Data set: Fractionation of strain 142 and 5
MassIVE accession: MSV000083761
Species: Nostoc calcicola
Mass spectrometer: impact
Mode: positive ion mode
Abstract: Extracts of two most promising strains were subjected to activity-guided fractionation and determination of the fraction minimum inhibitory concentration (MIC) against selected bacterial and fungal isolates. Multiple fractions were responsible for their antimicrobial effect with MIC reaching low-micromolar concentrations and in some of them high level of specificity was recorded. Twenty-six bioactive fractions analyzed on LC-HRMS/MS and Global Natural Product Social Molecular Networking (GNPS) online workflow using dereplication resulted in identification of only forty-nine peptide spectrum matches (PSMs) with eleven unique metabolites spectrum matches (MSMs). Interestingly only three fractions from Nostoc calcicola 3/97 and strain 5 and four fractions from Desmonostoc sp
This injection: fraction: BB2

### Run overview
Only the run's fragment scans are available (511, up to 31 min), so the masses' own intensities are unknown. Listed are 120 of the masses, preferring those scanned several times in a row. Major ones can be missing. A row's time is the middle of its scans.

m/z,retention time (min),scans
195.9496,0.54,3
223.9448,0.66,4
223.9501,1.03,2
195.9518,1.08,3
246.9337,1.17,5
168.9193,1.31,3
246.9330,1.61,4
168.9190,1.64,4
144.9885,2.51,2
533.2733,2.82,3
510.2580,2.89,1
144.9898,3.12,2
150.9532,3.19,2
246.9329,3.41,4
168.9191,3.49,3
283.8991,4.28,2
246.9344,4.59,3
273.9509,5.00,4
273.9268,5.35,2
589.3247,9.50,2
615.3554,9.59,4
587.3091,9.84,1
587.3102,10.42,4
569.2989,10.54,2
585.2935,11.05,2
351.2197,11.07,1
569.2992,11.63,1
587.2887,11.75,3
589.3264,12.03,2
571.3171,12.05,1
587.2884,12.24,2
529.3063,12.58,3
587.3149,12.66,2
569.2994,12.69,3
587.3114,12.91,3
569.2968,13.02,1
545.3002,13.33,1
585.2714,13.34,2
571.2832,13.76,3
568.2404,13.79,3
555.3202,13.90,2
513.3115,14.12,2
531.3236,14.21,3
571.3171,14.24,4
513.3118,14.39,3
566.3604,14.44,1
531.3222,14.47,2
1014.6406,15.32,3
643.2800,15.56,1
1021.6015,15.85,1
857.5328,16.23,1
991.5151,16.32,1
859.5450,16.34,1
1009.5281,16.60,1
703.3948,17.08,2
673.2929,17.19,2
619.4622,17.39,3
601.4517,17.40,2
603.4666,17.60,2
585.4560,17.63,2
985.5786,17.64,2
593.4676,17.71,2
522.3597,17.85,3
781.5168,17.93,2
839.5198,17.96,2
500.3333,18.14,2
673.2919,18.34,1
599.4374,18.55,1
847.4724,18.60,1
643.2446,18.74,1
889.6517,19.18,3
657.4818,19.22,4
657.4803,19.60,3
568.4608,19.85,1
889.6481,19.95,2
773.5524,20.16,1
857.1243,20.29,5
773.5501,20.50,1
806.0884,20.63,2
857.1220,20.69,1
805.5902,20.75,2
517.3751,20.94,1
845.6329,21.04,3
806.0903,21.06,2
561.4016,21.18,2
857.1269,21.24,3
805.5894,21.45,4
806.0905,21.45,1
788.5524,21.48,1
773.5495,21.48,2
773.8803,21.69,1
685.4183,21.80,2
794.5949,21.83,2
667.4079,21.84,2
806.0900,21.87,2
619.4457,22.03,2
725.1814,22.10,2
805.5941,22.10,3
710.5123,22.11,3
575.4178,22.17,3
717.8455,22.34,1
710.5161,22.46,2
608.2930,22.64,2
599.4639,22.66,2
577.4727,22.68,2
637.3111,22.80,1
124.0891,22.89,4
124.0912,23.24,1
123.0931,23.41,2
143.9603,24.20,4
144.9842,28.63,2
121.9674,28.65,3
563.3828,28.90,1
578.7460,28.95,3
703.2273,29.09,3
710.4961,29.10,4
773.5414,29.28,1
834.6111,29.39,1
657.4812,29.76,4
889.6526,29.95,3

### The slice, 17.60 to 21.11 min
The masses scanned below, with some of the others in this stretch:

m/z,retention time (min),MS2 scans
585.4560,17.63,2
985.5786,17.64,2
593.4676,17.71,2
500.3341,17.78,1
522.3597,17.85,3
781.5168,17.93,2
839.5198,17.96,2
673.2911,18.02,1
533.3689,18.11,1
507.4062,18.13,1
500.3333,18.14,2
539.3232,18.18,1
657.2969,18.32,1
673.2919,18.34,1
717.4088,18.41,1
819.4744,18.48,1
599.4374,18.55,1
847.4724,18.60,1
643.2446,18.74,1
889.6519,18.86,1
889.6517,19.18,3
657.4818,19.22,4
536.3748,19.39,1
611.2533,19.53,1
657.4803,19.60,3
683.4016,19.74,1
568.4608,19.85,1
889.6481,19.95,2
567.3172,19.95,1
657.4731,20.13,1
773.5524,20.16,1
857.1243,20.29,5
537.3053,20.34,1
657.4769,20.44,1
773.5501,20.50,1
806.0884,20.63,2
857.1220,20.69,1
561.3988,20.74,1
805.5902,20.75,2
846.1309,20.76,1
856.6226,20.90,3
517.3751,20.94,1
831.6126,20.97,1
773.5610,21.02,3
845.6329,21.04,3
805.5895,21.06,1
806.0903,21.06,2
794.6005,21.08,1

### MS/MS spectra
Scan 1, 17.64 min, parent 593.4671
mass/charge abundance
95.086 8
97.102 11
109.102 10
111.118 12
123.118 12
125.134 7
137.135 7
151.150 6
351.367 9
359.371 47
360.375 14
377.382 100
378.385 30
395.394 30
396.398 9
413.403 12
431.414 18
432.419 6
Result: Losses from the precursor: C6H10O5 to 431.414, C6H12O6 to 413.403. Fragments with one fitting formula: 151.150 C11H19+, 137.135 C10H17+, 125.134 C9H17+, 111.118 C8H15+, 109.102 C8H13+, 97.102 C7H13+. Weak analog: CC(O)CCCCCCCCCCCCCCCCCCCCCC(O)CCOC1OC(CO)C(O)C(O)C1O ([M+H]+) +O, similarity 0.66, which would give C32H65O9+.

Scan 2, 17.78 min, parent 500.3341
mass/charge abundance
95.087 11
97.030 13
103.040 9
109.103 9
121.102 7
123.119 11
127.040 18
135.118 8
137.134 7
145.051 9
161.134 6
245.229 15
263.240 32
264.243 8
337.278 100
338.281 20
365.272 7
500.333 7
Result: Fragments with one fitting formula: 137.134 C10H17+, 135.118 C10H15+, 123.119 C9H15+, 109.103 C8H13+, 95.087 C7H11+.

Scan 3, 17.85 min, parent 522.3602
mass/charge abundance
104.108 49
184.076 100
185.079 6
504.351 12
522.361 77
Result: lysophosphatidylcholine; LPC 18:1; C26H52NO7P; [M+H]+.
Peaks: m/z 104.108 C5H14NO+; m/z 504.351 C26H51NO6P+ loss of H2O; m/z 522.361 C26H53NO7P+ precursor

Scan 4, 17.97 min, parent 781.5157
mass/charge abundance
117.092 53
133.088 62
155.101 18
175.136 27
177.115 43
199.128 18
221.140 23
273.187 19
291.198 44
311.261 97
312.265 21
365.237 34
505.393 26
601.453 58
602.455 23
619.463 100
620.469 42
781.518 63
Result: Losses from the precursor: C6H10O5 to 619.463, C6H12O6 to 601.453.

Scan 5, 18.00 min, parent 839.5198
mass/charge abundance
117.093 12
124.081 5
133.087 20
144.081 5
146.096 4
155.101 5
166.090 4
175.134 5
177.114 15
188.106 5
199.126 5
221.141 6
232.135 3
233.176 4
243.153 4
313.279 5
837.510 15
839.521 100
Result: No annotation.

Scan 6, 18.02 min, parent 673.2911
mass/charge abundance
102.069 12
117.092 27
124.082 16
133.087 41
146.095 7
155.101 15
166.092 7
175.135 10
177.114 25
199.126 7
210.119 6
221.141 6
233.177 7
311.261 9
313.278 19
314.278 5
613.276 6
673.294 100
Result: No confident match or formula.

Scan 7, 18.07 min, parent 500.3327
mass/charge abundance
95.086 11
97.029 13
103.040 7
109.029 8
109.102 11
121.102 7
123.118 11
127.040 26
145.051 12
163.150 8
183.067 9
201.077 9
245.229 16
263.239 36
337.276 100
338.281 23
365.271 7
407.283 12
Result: Fragments with one fitting formula: 163.150 C12H19+, 123.118 C9H15+.

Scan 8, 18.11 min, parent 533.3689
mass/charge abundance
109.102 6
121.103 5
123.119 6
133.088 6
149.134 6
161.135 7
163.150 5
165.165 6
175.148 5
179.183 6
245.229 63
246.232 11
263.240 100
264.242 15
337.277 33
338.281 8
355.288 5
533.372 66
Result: Fragments with one fitting formula: 149.134 C11H17+, 123.119 C9H15+, 121.103 C9H13+.

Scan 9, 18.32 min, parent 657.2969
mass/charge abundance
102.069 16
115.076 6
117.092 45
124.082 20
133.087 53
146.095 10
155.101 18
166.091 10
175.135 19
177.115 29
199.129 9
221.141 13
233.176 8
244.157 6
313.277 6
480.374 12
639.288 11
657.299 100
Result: Losses from the precursor: H2O to 639.288. Ranked ion formulas (unconfirmed): C34H40F3N4O6+, score 0.08.

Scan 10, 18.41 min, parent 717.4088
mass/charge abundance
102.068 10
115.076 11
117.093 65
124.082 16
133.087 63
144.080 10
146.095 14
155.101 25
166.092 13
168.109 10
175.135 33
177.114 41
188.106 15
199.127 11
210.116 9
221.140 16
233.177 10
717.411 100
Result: Unassigned.

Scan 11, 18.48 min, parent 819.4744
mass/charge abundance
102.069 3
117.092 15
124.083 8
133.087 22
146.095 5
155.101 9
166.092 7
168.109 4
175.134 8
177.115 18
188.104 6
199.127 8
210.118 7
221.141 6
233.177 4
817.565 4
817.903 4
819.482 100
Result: Not annotated.

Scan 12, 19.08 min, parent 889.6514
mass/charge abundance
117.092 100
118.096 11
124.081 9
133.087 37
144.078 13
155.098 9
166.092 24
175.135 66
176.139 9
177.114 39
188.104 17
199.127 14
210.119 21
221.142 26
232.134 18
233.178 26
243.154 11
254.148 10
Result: C45H93O16+; most likely C45H92O16 as [M+H]+. No structure assigned. Confidence 0.92. Likely class: Organooxygen compounds.
Peaks: m/z 117.092 C6H13O2+; m/z 175.135 C9H19O3+
Possible structures for C45H92O16 [M+H]+ (probability): CC(O)COC(C)COC(C)COC(C)COC(C)COC(C)COC(C)COC(C)COC(C)COC(C)COC(C)COC(C)COC(C)COC(C)COC(C)CO 36%; something else 64%

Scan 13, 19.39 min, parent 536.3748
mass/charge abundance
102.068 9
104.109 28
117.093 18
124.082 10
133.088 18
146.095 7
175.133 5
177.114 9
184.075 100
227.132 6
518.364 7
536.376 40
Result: Lipid: LPC 19:1 (C27H54NO7P, [M+H]+).
Peaks: m/z 104.109 C5H14NO+; m/z 117.093 C6H13O2+; m/z 175.133 C9H19O3+; m/z 518.364 C27H53NO6P+ loss of H2O; m/z 536.376 C27H55NO7P+ precursor

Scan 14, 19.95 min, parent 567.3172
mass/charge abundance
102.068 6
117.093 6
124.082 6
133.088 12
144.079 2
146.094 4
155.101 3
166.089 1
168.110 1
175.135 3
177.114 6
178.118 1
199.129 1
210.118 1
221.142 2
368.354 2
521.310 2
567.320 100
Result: Ion formula probably C25H52NaO10S+. This spectrum alone may not be enough to confirm it. Confidence 0.56.
Peaks: m/z 117.093 C6H13O2+; m/z 175.135 C9H19O3+; m/z 567.320 C25H52NaO10S+ precursor
Possible structures for C25H52O10S [M+Na]+ (probability): CCCCCCCCCCCCCOCCOCCOCCOCCOCCOCCOS(=O)(=O)O 34%; something else 66%

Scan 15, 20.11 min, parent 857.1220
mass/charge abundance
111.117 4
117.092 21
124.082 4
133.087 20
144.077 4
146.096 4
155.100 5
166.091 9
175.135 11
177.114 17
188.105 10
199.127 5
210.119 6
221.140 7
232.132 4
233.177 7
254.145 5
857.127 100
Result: Fragments with one fitting formula: 111.117 C8H15+.

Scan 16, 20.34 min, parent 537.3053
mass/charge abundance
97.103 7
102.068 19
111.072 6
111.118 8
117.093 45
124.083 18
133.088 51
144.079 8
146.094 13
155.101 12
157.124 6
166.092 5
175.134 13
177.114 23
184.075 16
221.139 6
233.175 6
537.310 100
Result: Fragments with one fitting formula: 111.118 C8H15+, 97.103 C7H13+.

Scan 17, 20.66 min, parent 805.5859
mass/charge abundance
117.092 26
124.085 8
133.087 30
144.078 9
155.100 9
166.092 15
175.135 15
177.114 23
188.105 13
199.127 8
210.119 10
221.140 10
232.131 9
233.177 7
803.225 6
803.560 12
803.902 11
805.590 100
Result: Unassigned.

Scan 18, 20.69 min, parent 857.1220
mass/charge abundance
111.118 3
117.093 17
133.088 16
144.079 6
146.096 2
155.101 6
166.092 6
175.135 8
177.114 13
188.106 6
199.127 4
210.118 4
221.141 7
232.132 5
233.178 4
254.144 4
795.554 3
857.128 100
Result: Fragments with one fitting formula: 111.118 C8H15+.

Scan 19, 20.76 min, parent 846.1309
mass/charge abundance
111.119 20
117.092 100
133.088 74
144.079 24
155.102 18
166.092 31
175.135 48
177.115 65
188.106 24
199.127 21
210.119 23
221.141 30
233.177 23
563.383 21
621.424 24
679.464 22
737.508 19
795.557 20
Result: Fragments with one fitting formula: 111.119 C8H15+.

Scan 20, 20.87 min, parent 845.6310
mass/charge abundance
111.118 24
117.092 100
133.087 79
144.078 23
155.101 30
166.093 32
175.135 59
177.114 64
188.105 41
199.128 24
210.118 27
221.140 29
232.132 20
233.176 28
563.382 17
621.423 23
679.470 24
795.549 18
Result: Fragments with one fitting formula: 111.118 C8H15+.

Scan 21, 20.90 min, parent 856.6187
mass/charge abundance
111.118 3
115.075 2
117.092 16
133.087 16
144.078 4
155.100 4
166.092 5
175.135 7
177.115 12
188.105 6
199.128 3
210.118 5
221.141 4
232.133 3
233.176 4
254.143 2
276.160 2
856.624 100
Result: Fragments with one fitting formula: 111.118 C8H15+.

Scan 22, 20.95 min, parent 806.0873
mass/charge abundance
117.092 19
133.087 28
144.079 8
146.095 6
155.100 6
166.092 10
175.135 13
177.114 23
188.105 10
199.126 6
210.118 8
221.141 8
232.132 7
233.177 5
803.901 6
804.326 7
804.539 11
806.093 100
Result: No annotation.

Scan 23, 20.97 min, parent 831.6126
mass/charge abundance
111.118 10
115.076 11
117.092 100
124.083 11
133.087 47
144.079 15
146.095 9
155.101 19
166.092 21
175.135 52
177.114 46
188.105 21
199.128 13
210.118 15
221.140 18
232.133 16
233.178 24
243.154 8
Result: C42H87O15+; most likely C42H86O15 as [M+H]+. No structure assigned. Confidence 0.79. Likely class: Organooxygen compounds.
Peaks: m/z 111.118 C8H15+; m/z 115.076 C6H11O2+; m/z 117.092 C6H13O2+; m/z 175.135 C9H19O3+

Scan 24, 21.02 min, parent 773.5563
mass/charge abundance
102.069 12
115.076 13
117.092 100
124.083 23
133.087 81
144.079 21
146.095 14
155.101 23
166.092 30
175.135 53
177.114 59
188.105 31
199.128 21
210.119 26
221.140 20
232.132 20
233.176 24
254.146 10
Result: No annotation.

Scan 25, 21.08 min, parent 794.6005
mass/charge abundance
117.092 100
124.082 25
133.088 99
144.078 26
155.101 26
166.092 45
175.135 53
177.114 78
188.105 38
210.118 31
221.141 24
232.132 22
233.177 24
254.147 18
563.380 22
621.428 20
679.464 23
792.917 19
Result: No annotation.

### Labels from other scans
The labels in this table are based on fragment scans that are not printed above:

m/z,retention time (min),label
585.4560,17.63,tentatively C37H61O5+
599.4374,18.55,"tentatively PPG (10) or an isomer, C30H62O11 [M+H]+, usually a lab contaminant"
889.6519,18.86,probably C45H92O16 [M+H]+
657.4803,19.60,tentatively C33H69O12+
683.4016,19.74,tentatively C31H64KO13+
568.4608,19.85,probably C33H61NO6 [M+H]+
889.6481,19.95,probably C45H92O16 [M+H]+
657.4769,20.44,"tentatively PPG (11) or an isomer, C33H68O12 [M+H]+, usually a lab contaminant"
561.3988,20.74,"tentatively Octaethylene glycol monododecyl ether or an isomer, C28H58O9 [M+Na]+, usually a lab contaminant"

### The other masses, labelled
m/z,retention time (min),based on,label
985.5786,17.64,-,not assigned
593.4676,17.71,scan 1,not assigned
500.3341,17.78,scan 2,not assigned
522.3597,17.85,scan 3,"LPC 18:1, C26H52NO7P [M+H]+"
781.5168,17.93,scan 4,not assigned
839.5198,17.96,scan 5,not assigned
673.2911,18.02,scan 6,not assigned
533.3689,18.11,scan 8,not assigned
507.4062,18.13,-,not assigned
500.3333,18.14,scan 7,not assigned
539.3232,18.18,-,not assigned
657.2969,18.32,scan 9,not assigned
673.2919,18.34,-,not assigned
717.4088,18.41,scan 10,not assigned
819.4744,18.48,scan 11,not assigned
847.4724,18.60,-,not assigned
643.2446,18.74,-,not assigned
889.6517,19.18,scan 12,probably C45H92O16 [M+H]+
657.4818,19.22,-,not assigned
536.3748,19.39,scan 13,"LPC 19:1, C27H54NO7P [M+H]+"
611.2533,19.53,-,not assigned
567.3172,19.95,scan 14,tentatively C25H52NaO10S+
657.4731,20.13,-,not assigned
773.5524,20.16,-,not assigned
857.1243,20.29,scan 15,not assigned
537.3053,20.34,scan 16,not assigned
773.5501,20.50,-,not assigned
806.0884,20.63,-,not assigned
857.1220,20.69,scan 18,not assigned
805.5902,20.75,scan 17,not assigned
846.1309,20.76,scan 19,not assigned
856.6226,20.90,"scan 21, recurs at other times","not assigned (perhaps background, or a peak's tail)"
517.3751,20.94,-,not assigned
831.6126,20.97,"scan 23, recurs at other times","probably C42H86O15 [M+H]+ (perhaps background, or a peak's tail)"
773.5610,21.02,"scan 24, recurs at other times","not assigned (perhaps background, or a peak's tail)"
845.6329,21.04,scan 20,not assigned
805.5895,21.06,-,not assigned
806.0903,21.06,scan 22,not assigned
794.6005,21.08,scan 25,not assigned